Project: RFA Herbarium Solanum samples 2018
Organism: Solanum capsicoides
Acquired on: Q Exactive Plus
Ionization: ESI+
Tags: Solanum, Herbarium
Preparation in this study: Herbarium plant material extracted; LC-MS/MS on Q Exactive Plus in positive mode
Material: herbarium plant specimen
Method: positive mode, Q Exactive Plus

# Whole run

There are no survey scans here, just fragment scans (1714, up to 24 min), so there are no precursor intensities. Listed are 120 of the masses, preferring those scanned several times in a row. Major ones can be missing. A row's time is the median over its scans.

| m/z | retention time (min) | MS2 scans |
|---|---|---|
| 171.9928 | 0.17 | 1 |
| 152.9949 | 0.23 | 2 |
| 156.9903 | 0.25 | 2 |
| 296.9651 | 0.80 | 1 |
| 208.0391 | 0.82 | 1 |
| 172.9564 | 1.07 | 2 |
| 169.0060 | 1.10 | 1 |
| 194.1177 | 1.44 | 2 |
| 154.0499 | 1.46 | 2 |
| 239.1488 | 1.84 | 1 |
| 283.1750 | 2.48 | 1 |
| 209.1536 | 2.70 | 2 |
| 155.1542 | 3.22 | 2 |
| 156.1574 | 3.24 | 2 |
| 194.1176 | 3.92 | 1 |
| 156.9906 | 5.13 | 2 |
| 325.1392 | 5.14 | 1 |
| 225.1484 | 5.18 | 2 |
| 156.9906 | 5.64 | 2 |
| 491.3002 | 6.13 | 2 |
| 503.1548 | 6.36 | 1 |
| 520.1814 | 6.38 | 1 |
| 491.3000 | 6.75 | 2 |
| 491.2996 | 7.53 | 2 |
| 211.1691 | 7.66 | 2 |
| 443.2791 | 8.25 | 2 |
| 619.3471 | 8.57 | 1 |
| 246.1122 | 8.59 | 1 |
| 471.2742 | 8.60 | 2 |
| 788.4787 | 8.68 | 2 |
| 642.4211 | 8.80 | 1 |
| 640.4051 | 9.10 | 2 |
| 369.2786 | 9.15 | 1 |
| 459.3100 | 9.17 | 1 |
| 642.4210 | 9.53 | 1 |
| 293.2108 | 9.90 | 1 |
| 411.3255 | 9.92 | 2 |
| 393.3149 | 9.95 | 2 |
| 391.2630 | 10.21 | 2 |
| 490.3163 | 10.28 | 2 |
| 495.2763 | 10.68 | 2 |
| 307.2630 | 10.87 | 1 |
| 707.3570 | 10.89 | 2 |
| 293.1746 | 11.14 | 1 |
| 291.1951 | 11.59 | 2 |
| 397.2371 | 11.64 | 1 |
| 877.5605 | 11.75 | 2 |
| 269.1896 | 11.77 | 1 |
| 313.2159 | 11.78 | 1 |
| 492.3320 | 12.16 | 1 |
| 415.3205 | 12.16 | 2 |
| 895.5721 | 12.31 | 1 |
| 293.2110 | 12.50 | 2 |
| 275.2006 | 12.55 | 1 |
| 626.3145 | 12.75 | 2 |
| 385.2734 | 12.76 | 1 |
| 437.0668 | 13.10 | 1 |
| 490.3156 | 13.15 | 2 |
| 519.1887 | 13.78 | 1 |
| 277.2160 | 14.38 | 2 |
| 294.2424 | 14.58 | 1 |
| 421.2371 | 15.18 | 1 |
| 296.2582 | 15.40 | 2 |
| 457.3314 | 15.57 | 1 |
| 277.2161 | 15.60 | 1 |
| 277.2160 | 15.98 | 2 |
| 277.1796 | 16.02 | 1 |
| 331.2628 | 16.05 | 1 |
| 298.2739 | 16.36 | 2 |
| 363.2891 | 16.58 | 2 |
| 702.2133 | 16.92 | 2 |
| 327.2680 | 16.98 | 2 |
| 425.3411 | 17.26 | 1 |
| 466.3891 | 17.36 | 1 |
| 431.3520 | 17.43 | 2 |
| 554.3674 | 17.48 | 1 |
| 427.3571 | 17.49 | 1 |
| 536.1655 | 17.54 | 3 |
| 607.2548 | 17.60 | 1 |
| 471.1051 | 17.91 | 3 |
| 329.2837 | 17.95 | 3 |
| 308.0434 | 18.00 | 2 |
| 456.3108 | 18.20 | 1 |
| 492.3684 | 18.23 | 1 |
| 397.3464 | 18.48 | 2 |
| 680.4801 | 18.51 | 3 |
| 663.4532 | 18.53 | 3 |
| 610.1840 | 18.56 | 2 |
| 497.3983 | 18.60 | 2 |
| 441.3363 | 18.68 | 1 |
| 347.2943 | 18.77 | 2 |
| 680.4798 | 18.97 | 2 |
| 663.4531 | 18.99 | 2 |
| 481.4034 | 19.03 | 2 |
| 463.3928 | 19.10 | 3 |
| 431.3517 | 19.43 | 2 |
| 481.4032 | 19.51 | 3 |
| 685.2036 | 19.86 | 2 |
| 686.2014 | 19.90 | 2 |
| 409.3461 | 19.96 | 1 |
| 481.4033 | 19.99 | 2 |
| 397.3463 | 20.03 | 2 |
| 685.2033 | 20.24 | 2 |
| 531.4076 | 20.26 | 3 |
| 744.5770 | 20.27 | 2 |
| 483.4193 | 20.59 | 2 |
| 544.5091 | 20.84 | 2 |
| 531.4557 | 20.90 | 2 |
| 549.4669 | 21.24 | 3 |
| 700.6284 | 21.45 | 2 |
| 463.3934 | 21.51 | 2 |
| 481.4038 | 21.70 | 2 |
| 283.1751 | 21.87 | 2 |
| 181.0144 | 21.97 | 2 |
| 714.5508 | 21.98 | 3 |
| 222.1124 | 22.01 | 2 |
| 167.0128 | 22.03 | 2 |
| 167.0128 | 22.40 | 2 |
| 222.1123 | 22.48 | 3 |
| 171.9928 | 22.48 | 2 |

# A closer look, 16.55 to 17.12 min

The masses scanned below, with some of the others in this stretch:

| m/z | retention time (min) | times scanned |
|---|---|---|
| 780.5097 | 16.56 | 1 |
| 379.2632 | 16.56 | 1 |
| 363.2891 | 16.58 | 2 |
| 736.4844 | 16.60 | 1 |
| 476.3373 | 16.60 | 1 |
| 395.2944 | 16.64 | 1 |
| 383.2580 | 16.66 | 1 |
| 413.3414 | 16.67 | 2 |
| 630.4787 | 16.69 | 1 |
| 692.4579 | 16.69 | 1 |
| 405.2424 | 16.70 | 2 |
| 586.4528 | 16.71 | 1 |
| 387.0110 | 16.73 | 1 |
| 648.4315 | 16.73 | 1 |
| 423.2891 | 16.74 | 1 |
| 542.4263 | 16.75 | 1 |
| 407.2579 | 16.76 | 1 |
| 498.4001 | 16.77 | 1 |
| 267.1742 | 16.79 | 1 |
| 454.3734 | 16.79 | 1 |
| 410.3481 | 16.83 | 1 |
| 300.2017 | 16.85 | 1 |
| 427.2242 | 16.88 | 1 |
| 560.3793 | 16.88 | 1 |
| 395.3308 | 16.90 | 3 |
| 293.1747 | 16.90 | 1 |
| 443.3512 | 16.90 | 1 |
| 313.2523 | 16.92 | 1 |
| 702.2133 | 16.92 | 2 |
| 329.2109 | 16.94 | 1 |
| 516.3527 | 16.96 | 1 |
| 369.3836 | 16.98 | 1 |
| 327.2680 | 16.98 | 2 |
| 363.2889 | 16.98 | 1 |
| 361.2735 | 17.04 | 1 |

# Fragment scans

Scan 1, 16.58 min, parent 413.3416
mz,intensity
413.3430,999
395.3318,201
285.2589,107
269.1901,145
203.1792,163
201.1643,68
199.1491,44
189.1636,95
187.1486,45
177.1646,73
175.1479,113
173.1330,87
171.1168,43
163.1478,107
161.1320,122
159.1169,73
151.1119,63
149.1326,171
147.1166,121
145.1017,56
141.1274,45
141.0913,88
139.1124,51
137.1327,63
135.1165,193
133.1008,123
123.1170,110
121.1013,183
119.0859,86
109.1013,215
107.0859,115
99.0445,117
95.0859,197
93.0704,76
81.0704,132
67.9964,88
Tentative composition C28H45O2+. Estimated probability 0.76.
Peaks: m/z 81.0704 C6H9+; m/z 93.0704 C7H9+; m/z 95.0859 C7H11+; m/z 99.0445 C5H7O2+; m/z 107.0859 C8H11+; m/z 109.1013 C8H13+; m/z 119.0859 C9H11+; m/z 123.1170 C9H15+; m/z 133.1008 C10H13+; m/z 135.1165 C10H15+; m/z 137.1327 C10H17+; m/z 139.1124 C9H15O+; m/z 141.0913 C8H13O2+; m/z 141.1274 C9H17O+; m/z 145.1017 C11H13+; m/z 147.1166 C11H15+; m/z 149.1326 C11H17+; m/z 151.1119 C10H15O+; m/z 159.1169 C12H15+; m/z 161.1320 C12H17+; m/z 163.1478 C12H19+; m/z 171.1168 C13H15+; m/z 173.1330 C13H17+; m/z 175.1479 C13H19+; m/z 177.1646 C13H21+; m/z 187.1486 C14H19+; m/z 189.1636 C14H21+; m/z 199.1491 C15H19+; m/z 201.1643 C15H21+; m/z 203.1792 C15H23+; m/z 269.1901 C19H25O+; m/z 395.3318 C28H43O+; m/z 413.3430 C28H45O2+ (precursor)

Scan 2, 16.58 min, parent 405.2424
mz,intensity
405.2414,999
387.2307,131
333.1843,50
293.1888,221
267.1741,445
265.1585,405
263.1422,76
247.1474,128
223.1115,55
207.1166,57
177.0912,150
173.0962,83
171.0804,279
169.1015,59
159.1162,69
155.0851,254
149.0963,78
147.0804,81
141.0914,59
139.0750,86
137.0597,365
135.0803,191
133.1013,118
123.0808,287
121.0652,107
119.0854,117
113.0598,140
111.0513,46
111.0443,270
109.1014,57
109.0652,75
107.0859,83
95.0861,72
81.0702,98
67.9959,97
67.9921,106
Tentative composition C27H33O3+. Estimated probability 0.63.
Peaks: m/z 81.0702 C6H9+; m/z 95.0861 C7H11+; m/z 107.0859 C8H11+; m/z 109.0652 C7H9O+; m/z 109.1014 C8H13+; m/z 111.0443 C6H7O2+; m/z 113.0598 C6H9O2+; m/z 119.0854 C9H11+; m/z 121.0652 C8H9O+; m/z 123.0808 C8H11O+; m/z 133.1013 C10H13+; m/z 135.0803 C9H11O+; m/z 137.0597 C8H9O2+; m/z 139.0750 C8H11O2+; m/z 141.0914 C8H13O2+; m/z 147.0804 C10H11O+; m/z 149.0963 C10H13O+; m/z 155.0851 C12H11+; m/z 159.1162 C12H15+; m/z 169.1015 C13H13+; m/z 171.0804 C12H11O+; m/z 173.0962 C12H13O+; m/z 177.0912 C11H13O2+; m/z 207.1166 C16H15+; m/z 223.1115 C16H15O+; m/z 247.1474 C19H19+; m/z 263.1422 C19H19O+; m/z 265.1585 C19H21O+; m/z 267.1741 C19H23O+; m/z 333.1843 C23H25O2+; m/z 387.2307 C27H31O2+; m/z 405.2414 C27H33O3+ (precursor)

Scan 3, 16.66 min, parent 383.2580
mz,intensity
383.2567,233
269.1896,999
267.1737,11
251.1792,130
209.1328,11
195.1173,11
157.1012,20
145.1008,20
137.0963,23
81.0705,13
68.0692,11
Ion formula C25H35O3+; adduct and structure open. Estimated probability 0.97. Class: Steroids and steroid derivatives.
Peaks: m/z 251.1792 C19H23+; m/z 269.1896 C19H25O+; m/z 383.2567 C25H35O3+ (precursor)

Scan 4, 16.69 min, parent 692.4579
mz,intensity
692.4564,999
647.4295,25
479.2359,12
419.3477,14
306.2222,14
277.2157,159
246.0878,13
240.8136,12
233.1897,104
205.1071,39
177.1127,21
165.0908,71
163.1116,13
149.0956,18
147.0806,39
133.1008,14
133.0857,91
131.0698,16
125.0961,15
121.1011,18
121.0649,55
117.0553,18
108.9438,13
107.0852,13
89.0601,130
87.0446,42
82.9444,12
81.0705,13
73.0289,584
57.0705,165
Ion C35H66NO12+, likely [M+NH4]+ of C35H62O12; structure open. Estimated probability 0.92. Class: Benzene and substituted derivatives.
Peaks: m/z 57.0705 C4H9+; m/z 73.0289 C3H5O2+; m/z 87.0446 C4H7O2+; m/z 89.0601 C4H9O2+; m/z 121.0649 C8H9O+; m/z 133.0857 C6H13O3+; m/z 147.0806 C10H11O+; m/z 165.0908 C10H13O2+; m/z 205.1071 C9H17O5+; m/z 233.1897 C16H25O+; m/z 277.2157 C18H29O2+; m/z 692.4564 C35H66NO12+ (precursor)
Possible structures for C35H62O12 [M+NH4]+ (probability): CC(C)(C)CC(C)(C)c1ccc(OCCOCCOCCOCCOCCOCCOCCOCCOCCOCCOC=O)cc1 (in silico), p=0.15; other, p=0.85

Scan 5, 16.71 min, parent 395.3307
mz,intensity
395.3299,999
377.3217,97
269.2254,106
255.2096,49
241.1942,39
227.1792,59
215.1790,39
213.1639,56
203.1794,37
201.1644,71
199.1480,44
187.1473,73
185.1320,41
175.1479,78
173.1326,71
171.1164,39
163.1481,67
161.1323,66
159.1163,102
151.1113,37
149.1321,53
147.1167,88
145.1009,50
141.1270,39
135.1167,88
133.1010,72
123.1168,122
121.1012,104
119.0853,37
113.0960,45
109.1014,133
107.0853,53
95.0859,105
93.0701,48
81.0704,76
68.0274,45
Ion formula C28H43O+; adduct and structure open. Estimated probability 0.99.
Peaks: m/z 81.0704 C6H9+; m/z 93.0701 C7H9+; m/z 95.0859 C7H11+; m/z 107.0853 C8H11+; m/z 109.1014 C8H13+; m/z 113.0960 C7H13O+; m/z 119.0853 C9H11+; m/z 123.1168 C9H15+; m/z 133.1010 C10H13+; m/z 135.1167 C10H15+; m/z 141.1270 C9H17O+; m/z 145.1009 C11H13+; m/z 147.1167 C11H15+; m/z 149.1321 C11H17+; m/z 151.1113 C10H15O+; m/z 159.1163 C12H15+; m/z 161.1323 C12H17+; m/z 163.1481 C12H19+; m/z 171.1164 C13H15+; m/z 173.1326 C13H17+; m/z 175.1479 C13H19+; m/z 185.1320 C14H17+; m/z 187.1473 C14H19+; m/z 199.1480 C15H19+; m/z 201.1644 C15H21+; m/z 203.1794 C15H23+; m/z 213.1639 C16H21+; m/z 215.1790 C16H23+; m/z 227.1792 C17H23+; m/z 241.1942 C18H25+; m/z 269.2254 C20H29+; m/z 395.3299 C28H43O+ (precursor)
Possible structures for C28H44O2 [M+H-H2O]+ (probability): CC(=O)CCC=C(C)CCC=C(C)CCC=C(C)CCC=C(C)CCC=C(C)C=O, p=0.07; 25-hydroxyvitamin D2, C=C1CCC(O)CC1=CC=C1CCCC2(C)C1CCC2C(C)C=CC(C)C(C)(C)O, p=0.04; other, p=0.89

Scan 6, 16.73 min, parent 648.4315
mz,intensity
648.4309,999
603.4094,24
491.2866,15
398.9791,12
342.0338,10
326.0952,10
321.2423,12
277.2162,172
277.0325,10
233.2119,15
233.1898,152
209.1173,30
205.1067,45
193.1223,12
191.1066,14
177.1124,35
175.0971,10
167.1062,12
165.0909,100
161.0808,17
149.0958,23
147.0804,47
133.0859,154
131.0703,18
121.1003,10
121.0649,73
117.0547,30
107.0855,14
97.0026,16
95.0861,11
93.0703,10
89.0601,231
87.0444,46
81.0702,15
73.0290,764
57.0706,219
Ion C33H62NO11+, likely [M+NH4]+ of C33H58O11; structure open. Estimated probability 0.93. Class: Benzene and substituted derivatives.
Peaks: m/z 57.0706 C4H9+; m/z 73.0290 C3H5O2+; m/z 87.0444 C4H7O2+; m/z 89.0601 C4H9O2+; m/z 121.0649 C8H9O+; m/z 133.0859 C6H13O3+; m/z 147.0804 C10H11O+; m/z 165.0909 C10H13O2+; m/z 177.1124 C8H17O4+; m/z 205.1067 C9H17O5+; m/z 233.1898 C16H25O+; m/z 277.2162 C18H29O2+; m/z 648.4309 C33H62NO11+ (precursor)
Possible structures for C33H58O11 [M+NH4]+ (probability): CC(C)(C)CC(C)(C)c1ccc(OCCOCCOCCOCCOCCOCCOCCOCCOCCOC=O)cc1 (in silico), p=0.16; other, p=0.84

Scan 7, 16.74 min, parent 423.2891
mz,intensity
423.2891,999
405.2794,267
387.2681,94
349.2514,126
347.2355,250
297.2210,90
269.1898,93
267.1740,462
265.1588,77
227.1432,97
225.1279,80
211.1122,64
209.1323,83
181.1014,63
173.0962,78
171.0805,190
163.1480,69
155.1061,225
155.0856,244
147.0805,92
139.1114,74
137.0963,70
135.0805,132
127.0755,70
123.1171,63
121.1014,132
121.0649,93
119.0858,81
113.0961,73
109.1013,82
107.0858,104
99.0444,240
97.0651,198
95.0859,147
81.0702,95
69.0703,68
Ion formula C28H39O3+; adduct and structure open. Estimated probability 1.00. Class: Steroids and steroid derivatives.
Peaks: m/z 69.0703 C5H9+; m/z 81.0702 C6H9+; m/z 95.0859 C7H11+; m/z 97.0651 C6H9O+; m/z 99.0444 C5H7O2+; m/z 107.0858 C8H11+; m/z 109.1013 C8H13+; m/z 113.0961 C7H13O+; m/z 119.0858 C9H11+; m/z 121.0649 C8H9O+; m/z 123.1171 C9H15+; m/z 127.0755 C7H11O2+; m/z 135.0805 C9H11O+; m/z 137.0963 C9H13O+; m/z 139.1114 C9H15O+; m/z 147.0805 C10H11O+; m/z 155.0856 C12H11+; m/z 155.1061 C9H15O2+; m/z 163.1480 C12H19+; m/z 171.0805 C12H11O+; m/z 173.0962 C12H13O+; m/z 181.1014 C14H13+; m/z 209.1323 C16H17+; m/z 211.1122 C15H15O+; m/z 225.1279 C16H17O+; m/z 227.1432 C16H19O+; m/z 265.1588 C19H21O+; m/z 267.1740 C19H23O+; m/z 269.1898 C19H25O+; m/z 297.2210 C21H29O+; m/z 349.2514 C25H33O+; m/z 387.2681 C28H35O+; m/z 405.2794 C28H37O2+; m/z 423.2891 C28H39O3+ (precursor)

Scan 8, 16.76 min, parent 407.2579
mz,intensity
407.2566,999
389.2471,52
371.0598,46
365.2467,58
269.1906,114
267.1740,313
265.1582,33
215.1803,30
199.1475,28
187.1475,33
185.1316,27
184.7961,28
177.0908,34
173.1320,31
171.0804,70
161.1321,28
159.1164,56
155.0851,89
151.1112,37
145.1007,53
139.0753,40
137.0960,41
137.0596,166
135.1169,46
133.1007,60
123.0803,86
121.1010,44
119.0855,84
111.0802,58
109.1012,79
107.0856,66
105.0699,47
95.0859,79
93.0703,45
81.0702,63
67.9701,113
Tentative composition C27H35O3+. Estimated probability 0.83.
Peaks: m/z 81.0702 C6H9+; m/z 93.0703 C7H9+; m/z 95.0859 C7H11+; m/z 105.0699 C8H9+; m/z 107.0856 C8H11+; m/z 109.1012 C8H13+; m/z 111.0802 C7H11O+; m/z 119.0855 C9H11+; m/z 123.0803 C8H11O+; m/z 133.1007 C10H13+; m/z 135.1169 C10H15+; m/z 137.0596 C8H9O2+; m/z 137.0960 C9H13O+; m/z 139.0753 C8H11O2+; m/z 145.1007 C11H13+; m/z 151.1112 C10H15O+; m/z 155.0851 C12H11+; m/z 159.1164 C12H15+; m/z 161.1321 C12H17+; m/z 171.0804 C12H11O+; m/z 173.1320 C13H17+; m/z 177.0908 C11H13O2+; m/z 185.1316 C14H17+; m/z 187.1475 C14H19+; m/z 199.1475 C15H19+; m/z 215.1803 C16H23+; m/z 265.1582 C19H21O+; m/z 267.1740 C19H23O+; m/z 269.1906 C19H25O+; m/z 365.2467 C25H33O2+; m/z 389.2471 C27H33O2+; m/z 407.2566 C27H35O3+ (precursor)

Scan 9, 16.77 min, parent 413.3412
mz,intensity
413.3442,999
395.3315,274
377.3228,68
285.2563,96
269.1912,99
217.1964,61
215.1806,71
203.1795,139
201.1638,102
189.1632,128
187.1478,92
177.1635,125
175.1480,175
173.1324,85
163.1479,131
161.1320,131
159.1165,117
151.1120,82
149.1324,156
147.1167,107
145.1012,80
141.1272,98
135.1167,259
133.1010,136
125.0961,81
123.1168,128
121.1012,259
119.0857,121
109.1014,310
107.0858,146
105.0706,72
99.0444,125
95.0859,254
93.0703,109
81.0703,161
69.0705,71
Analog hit: 24(S)-hydroxycholesterol | CC(C)C(O)CCC(C)C1CCC2C3CC=C4CC(O)CCC4(C)C3CCC12C | [M+H-H2O]+ | delta +27.9949 | +CO. That gives C28H45O2+. The scaffold is a hypothesis.
Peaks: m/z 69.0705 C5H9+; m/z 81.0703 C6H9+; m/z 93.0703 C7H9+; m/z 95.0859 C7H11+; m/z 99.0444 C5H7O2+; m/z 105.0706 C8H9+; m/z 107.0858 C8H11+; m/z 109.1014 C8H13+; m/z 119.0857 C9H11+; m/z 123.1168 C9H15+; m/z 125.0961 C8H13O+; m/z 133.1010 C10H13+; m/z 135.1167 C10H15+; m/z 145.1012 C11H13+; m/z 147.1167 C11H15+; m/z 149.1324 C11H17+; m/z 151.1120 C10H15O+; m/z 159.1165 C12H15+; m/z 161.1320 C12H17+; m/z 163.1479 C12H19+; m/z 173.1324 C13H17+; m/z 175.1480 C13H19+; m/z 177.1635 C13H21+; m/z 187.1478 C14H19+; m/z 189.1632 C14H21+; m/z 201.1638 C15H21+; m/z 203.1795 C15H23+; m/z 395.3315 C28H43O+; m/z 413.3442 C28H45O2+ (precursor)

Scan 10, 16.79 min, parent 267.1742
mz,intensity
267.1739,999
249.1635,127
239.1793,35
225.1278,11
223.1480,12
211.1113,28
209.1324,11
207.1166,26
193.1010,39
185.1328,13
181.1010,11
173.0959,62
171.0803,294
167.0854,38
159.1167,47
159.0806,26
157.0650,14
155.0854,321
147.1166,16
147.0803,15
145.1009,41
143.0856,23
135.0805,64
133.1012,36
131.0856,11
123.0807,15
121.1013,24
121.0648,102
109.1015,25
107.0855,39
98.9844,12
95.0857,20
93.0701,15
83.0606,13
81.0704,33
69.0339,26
Ion formula C19H23O+; adduct and structure open. Estimated probability 1.00. Class: Steroids and steroid derivatives.
Peaks: m/z 69.0339 C4H5O+; m/z 81.0704 C6H9+; m/z 93.0701 C7H9+; m/z 95.0857 C7H11+; m/z 107.0855 C8H11+; m/z 109.1015 C8H13+; m/z 121.0648 C8H9O+; m/z 123.0807 C8H11O+; m/z 133.1012 C10H13+; m/z 135.0805 C9H11O+; m/z 143.0856 C11H11+; m/z 145.1009 C11H13+; m/z 147.0803 C10H11O+; m/z 147.1166 C11H15+; m/z 155.0854 C12H11+; m/z 157.0650 C11H9O+; m/z 159.0806 C11H11O+; m/z 159.1167 C12H15+; m/z 167.0854 C13H11+; m/z 171.0803 C12H11O+; m/z 173.0959 C12H13O+; m/z 193.1010 C15H13+; m/z 207.1166 C16H15+; m/z 211.1113 C15H15O+; m/z 239.1793 C18H23+; m/z 249.1635 C19H21+; m/z 267.1739 C19H23O+ (precursor)

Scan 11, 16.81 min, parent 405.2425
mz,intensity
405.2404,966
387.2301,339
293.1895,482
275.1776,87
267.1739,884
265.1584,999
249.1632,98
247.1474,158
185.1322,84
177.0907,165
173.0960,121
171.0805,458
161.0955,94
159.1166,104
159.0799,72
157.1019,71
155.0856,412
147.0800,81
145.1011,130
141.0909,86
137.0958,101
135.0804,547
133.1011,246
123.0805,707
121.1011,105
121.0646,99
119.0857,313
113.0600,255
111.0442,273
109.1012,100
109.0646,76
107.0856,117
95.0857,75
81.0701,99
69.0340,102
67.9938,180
Tentative composition C27H33O3+. Estimated probability 0.63.
Peaks: m/z 69.0340 C4H5O+; m/z 81.0701 C6H9+; m/z 95.0857 C7H11+; m/z 107.0856 C8H11+; m/z 109.0646 C7H9O+; m/z 109.1012 C8H13+; m/z 111.0442 C6H7O2+; m/z 113.0600 C6H9O2+; m/z 119.0857 C9H11+; m/z 121.0646 C8H9O+; m/z 123.0805 C8H11O+; m/z 133.1011 C10H13+; m/z 135.0804 C9H11O+; m/z 137.0958 C9H13O+; m/z 141.0909 C8H13O2+; m/z 145.1011 C11H13+; m/z 147.0800 C10H11O+; m/z 155.0856 C12H11+; m/z 157.1019 C12H13+; m/z 159.0799 C11H11O+; m/z 159.1166 C12H15+; m/z 161.0955 C11H13O+; m/z 171.0805 C12H11O+; m/z 173.0960 C12H13O+; m/z 177.0907 C11H13O2+; m/z 185.1322 C14H17+; m/z 247.1474 C19H19+; m/z 249.1632 C19H21+; m/z 265.1584 C19H21O+; m/z 267.1739 C19H23O+; m/z 293.1895 C21H25O+; m/z 405.2404 C27H33O3+ (precursor)

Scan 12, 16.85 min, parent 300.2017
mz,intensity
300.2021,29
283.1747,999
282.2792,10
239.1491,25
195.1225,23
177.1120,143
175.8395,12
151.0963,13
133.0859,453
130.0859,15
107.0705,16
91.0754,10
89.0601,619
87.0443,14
C12H26O7, seen as [M+NH4]+; assigned to Hexaethylene glycol, OCCOCCOCCOCCOCCOCCO. Estimated probability 0.94. Class: Organooxygen compounds.
Peaks: m/z 89.0601 C4H9O2+ (piece *CCOCCO); m/z 133.0859 C6H13O3+ (piece *CCOCCOCCO); m/z 283.1747 C12H27O7+; m/z 300.2021 C12H30NO7+ (precursor)
Possible structures for C12H26O7 [M+NH4]+ (probability): Hexaethylene glycol, OCCOCCOCCOCCOCCOCCO, p=0.94; other, p=0.06

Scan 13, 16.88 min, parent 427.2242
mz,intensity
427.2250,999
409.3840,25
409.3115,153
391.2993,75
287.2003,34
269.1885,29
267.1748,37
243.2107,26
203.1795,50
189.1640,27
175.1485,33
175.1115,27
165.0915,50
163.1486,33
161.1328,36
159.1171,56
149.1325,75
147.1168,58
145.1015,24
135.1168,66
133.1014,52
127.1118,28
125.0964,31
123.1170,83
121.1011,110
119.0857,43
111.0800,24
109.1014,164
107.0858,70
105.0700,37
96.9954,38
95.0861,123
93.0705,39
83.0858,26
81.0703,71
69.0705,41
Low-mass fragments fit 165.0915 C10H13O2+, 163.1486 C12H19+, 161.1328 C12H17+, 159.1171 C12H15+, 149.1325 C11H17+, 147.1168 C11H15+, 145.1015 C11H13+, 135.1168 C10H15+, 133.1014 C10H13+, 127.1118 C8H15O+, 125.0964 C8H13O+, 123.1170 C9H15+, 119.0857 C9H11+, 111.0800 C7H11O+, 109.1014 C8H13+, 107.0858 C8H11+, 105.0700 C8H9+, 83.0858 C6H11+, 81.0703 C6H9+.

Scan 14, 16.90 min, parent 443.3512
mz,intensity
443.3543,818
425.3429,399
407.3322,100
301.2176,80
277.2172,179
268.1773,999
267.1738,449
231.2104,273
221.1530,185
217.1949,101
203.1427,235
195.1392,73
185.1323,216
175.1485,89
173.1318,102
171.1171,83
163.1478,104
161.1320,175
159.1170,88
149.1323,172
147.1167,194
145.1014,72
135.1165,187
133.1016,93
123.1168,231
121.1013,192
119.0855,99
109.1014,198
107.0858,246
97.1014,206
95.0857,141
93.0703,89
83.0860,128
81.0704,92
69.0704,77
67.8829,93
Tentative composition C29H47O3+. Estimated probability 0.87.
Peaks: m/z 69.0704 C5H9+; m/z 81.0704 C6H9+; m/z 83.0860 C6H11+; m/z 93.0703 C7H9+; m/z 95.0857 C7H11+; m/z 97.1014 C7H13+; m/z 107.0858 C8H11+; m/z 109.1014 C8H13+; m/z 119.0855 C9H11+; m/z 123.1168 C9H15+; m/z 133.1016 C10H13+; m/z 135.1165 C10H15+; m/z 145.1014 C11H13+; m/z 147.1167 C11H15+; m/z 149.1323 C11H17+; m/z 159.1170 C12H15+; m/z 161.1320 C12H17+; m/z 163.1478 C12H19+; m/z 171.1171 C13H15+; m/z 173.1318 C13H17+; m/z 175.1485 C13H19+; m/z 185.1323 C14H17+; m/z 203.1427 C14H19O+; m/z 217.1949 C16H25+; m/z 221.1530 C14H21O2+; m/z 231.2104 C17H27+; m/z 443.3543 C29H47O3+ (precursor)

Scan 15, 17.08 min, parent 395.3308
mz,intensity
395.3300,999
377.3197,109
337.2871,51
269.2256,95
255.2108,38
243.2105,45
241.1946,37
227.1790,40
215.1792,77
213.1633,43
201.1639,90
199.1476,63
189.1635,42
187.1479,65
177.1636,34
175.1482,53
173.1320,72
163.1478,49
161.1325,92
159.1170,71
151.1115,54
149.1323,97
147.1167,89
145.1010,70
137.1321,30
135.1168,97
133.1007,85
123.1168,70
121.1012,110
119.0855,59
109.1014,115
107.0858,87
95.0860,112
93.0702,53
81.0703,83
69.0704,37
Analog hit: 24-oxocholesterol (LMST01010133) | CC(C)C(=O)CCC(C)C1CCC2C3CC=C4CC(O)CCC4(C)C3CCC12C | [M+H-H2O]+ | delta +12.0000 | +C. That gives C28H43O+. The formula is firmer than the structure.
Peaks: m/z 69.0704 C5H9+; m/z 81.0703 C6H9+; m/z 93.0702 C7H9+; m/z 95.0860 C7H11+; m/z 107.0858 C8H11+; m/z 109.1014 C8H13+; m/z 119.0855 C9H11+; m/z 123.1168 C9H15+; m/z 133.1007 C10H13+; m/z 135.1168 C10H15+; m/z 137.1321 C10H17+; m/z 145.1010 C11H13+; m/z 147.1167 C11H15+; m/z 149.1323 C11H17+; m/z 151.1115 C10H15O+; m/z 159.1170 C12H15+; m/z 161.1325 C12H17+; m/z 163.1478 C12H19+; m/z 173.1320 C13H17+; m/z 175.1482 C13H19+; m/z 177.1636 C13H21+; m/z 187.1479 C14H19+; m/z 189.1635 C14H21+; m/z 199.1476 C15H19+; m/z 201.1639 C15H21+; m/z 213.1633 C16H21+; m/z 215.1792 C16H23+; m/z 227.1790 C17H23+; m/z 241.1946 C18H25+; m/z 243.2105 C18H27+; m/z 255.2108 C19H27+; m/z 377.3197 C28H41+; m/z 395.3300 C28H43O+ (precursor)

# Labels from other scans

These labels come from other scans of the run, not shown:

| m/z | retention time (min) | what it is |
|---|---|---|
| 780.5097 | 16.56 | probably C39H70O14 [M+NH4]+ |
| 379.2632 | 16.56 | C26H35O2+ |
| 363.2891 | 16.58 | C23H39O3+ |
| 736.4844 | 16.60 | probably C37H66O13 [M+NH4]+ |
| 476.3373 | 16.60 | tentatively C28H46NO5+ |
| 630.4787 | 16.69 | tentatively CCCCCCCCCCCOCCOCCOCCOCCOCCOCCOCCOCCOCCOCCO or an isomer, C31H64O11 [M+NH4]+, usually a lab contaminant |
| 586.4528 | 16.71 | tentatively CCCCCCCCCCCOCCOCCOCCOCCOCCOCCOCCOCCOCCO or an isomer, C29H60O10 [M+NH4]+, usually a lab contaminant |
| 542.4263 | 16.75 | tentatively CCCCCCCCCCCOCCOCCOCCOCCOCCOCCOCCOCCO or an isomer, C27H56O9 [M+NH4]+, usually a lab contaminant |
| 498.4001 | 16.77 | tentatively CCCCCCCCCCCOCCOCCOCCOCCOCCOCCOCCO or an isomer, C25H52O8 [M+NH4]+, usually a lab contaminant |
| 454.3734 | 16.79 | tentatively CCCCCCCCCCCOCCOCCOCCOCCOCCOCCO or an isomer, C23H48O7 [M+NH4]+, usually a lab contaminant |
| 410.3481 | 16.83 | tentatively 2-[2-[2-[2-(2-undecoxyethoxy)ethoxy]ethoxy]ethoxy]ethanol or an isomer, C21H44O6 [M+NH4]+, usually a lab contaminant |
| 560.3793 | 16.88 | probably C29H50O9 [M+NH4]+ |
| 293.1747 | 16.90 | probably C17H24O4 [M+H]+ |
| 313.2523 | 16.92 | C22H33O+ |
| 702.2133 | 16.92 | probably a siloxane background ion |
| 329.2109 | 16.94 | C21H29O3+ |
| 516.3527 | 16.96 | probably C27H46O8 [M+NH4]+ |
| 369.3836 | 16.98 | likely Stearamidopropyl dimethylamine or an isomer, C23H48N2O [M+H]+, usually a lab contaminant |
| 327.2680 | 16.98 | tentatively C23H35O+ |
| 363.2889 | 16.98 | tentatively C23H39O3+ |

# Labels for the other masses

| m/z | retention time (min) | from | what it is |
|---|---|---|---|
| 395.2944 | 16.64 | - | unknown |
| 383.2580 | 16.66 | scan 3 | C25H35O3+ |
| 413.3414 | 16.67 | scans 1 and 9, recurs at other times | tentatively C28H45O2+ (perhaps background, or a peak's tail) |
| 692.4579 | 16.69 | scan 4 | probably C35H62O12 [M+NH4]+ |
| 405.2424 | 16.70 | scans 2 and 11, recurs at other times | tentatively C27H33O3+ (perhaps background, or a peak's tail) |
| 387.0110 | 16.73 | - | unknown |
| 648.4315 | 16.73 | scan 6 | probably C33H58O11 [M+NH4]+ |
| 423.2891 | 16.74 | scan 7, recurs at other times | C28H39O3+ (perhaps background, or a peak's tail) |
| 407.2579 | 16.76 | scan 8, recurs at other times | tentatively C27H35O3+ (perhaps background, or a peak's tail) |
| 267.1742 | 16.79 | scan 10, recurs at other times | C19H23O+ (perhaps background, or a peak's tail) |
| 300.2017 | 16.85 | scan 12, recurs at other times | Hexaethylene glycol, C12H26O7 [M+NH4]+, usually a lab contaminant (perhaps background, or a peak's tail) |
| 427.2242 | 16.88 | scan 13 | unknown |
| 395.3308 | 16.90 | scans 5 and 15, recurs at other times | C28H43O+ (perhaps background, or a peak's tail) |
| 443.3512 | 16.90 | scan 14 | tentatively C29H47O3+ |
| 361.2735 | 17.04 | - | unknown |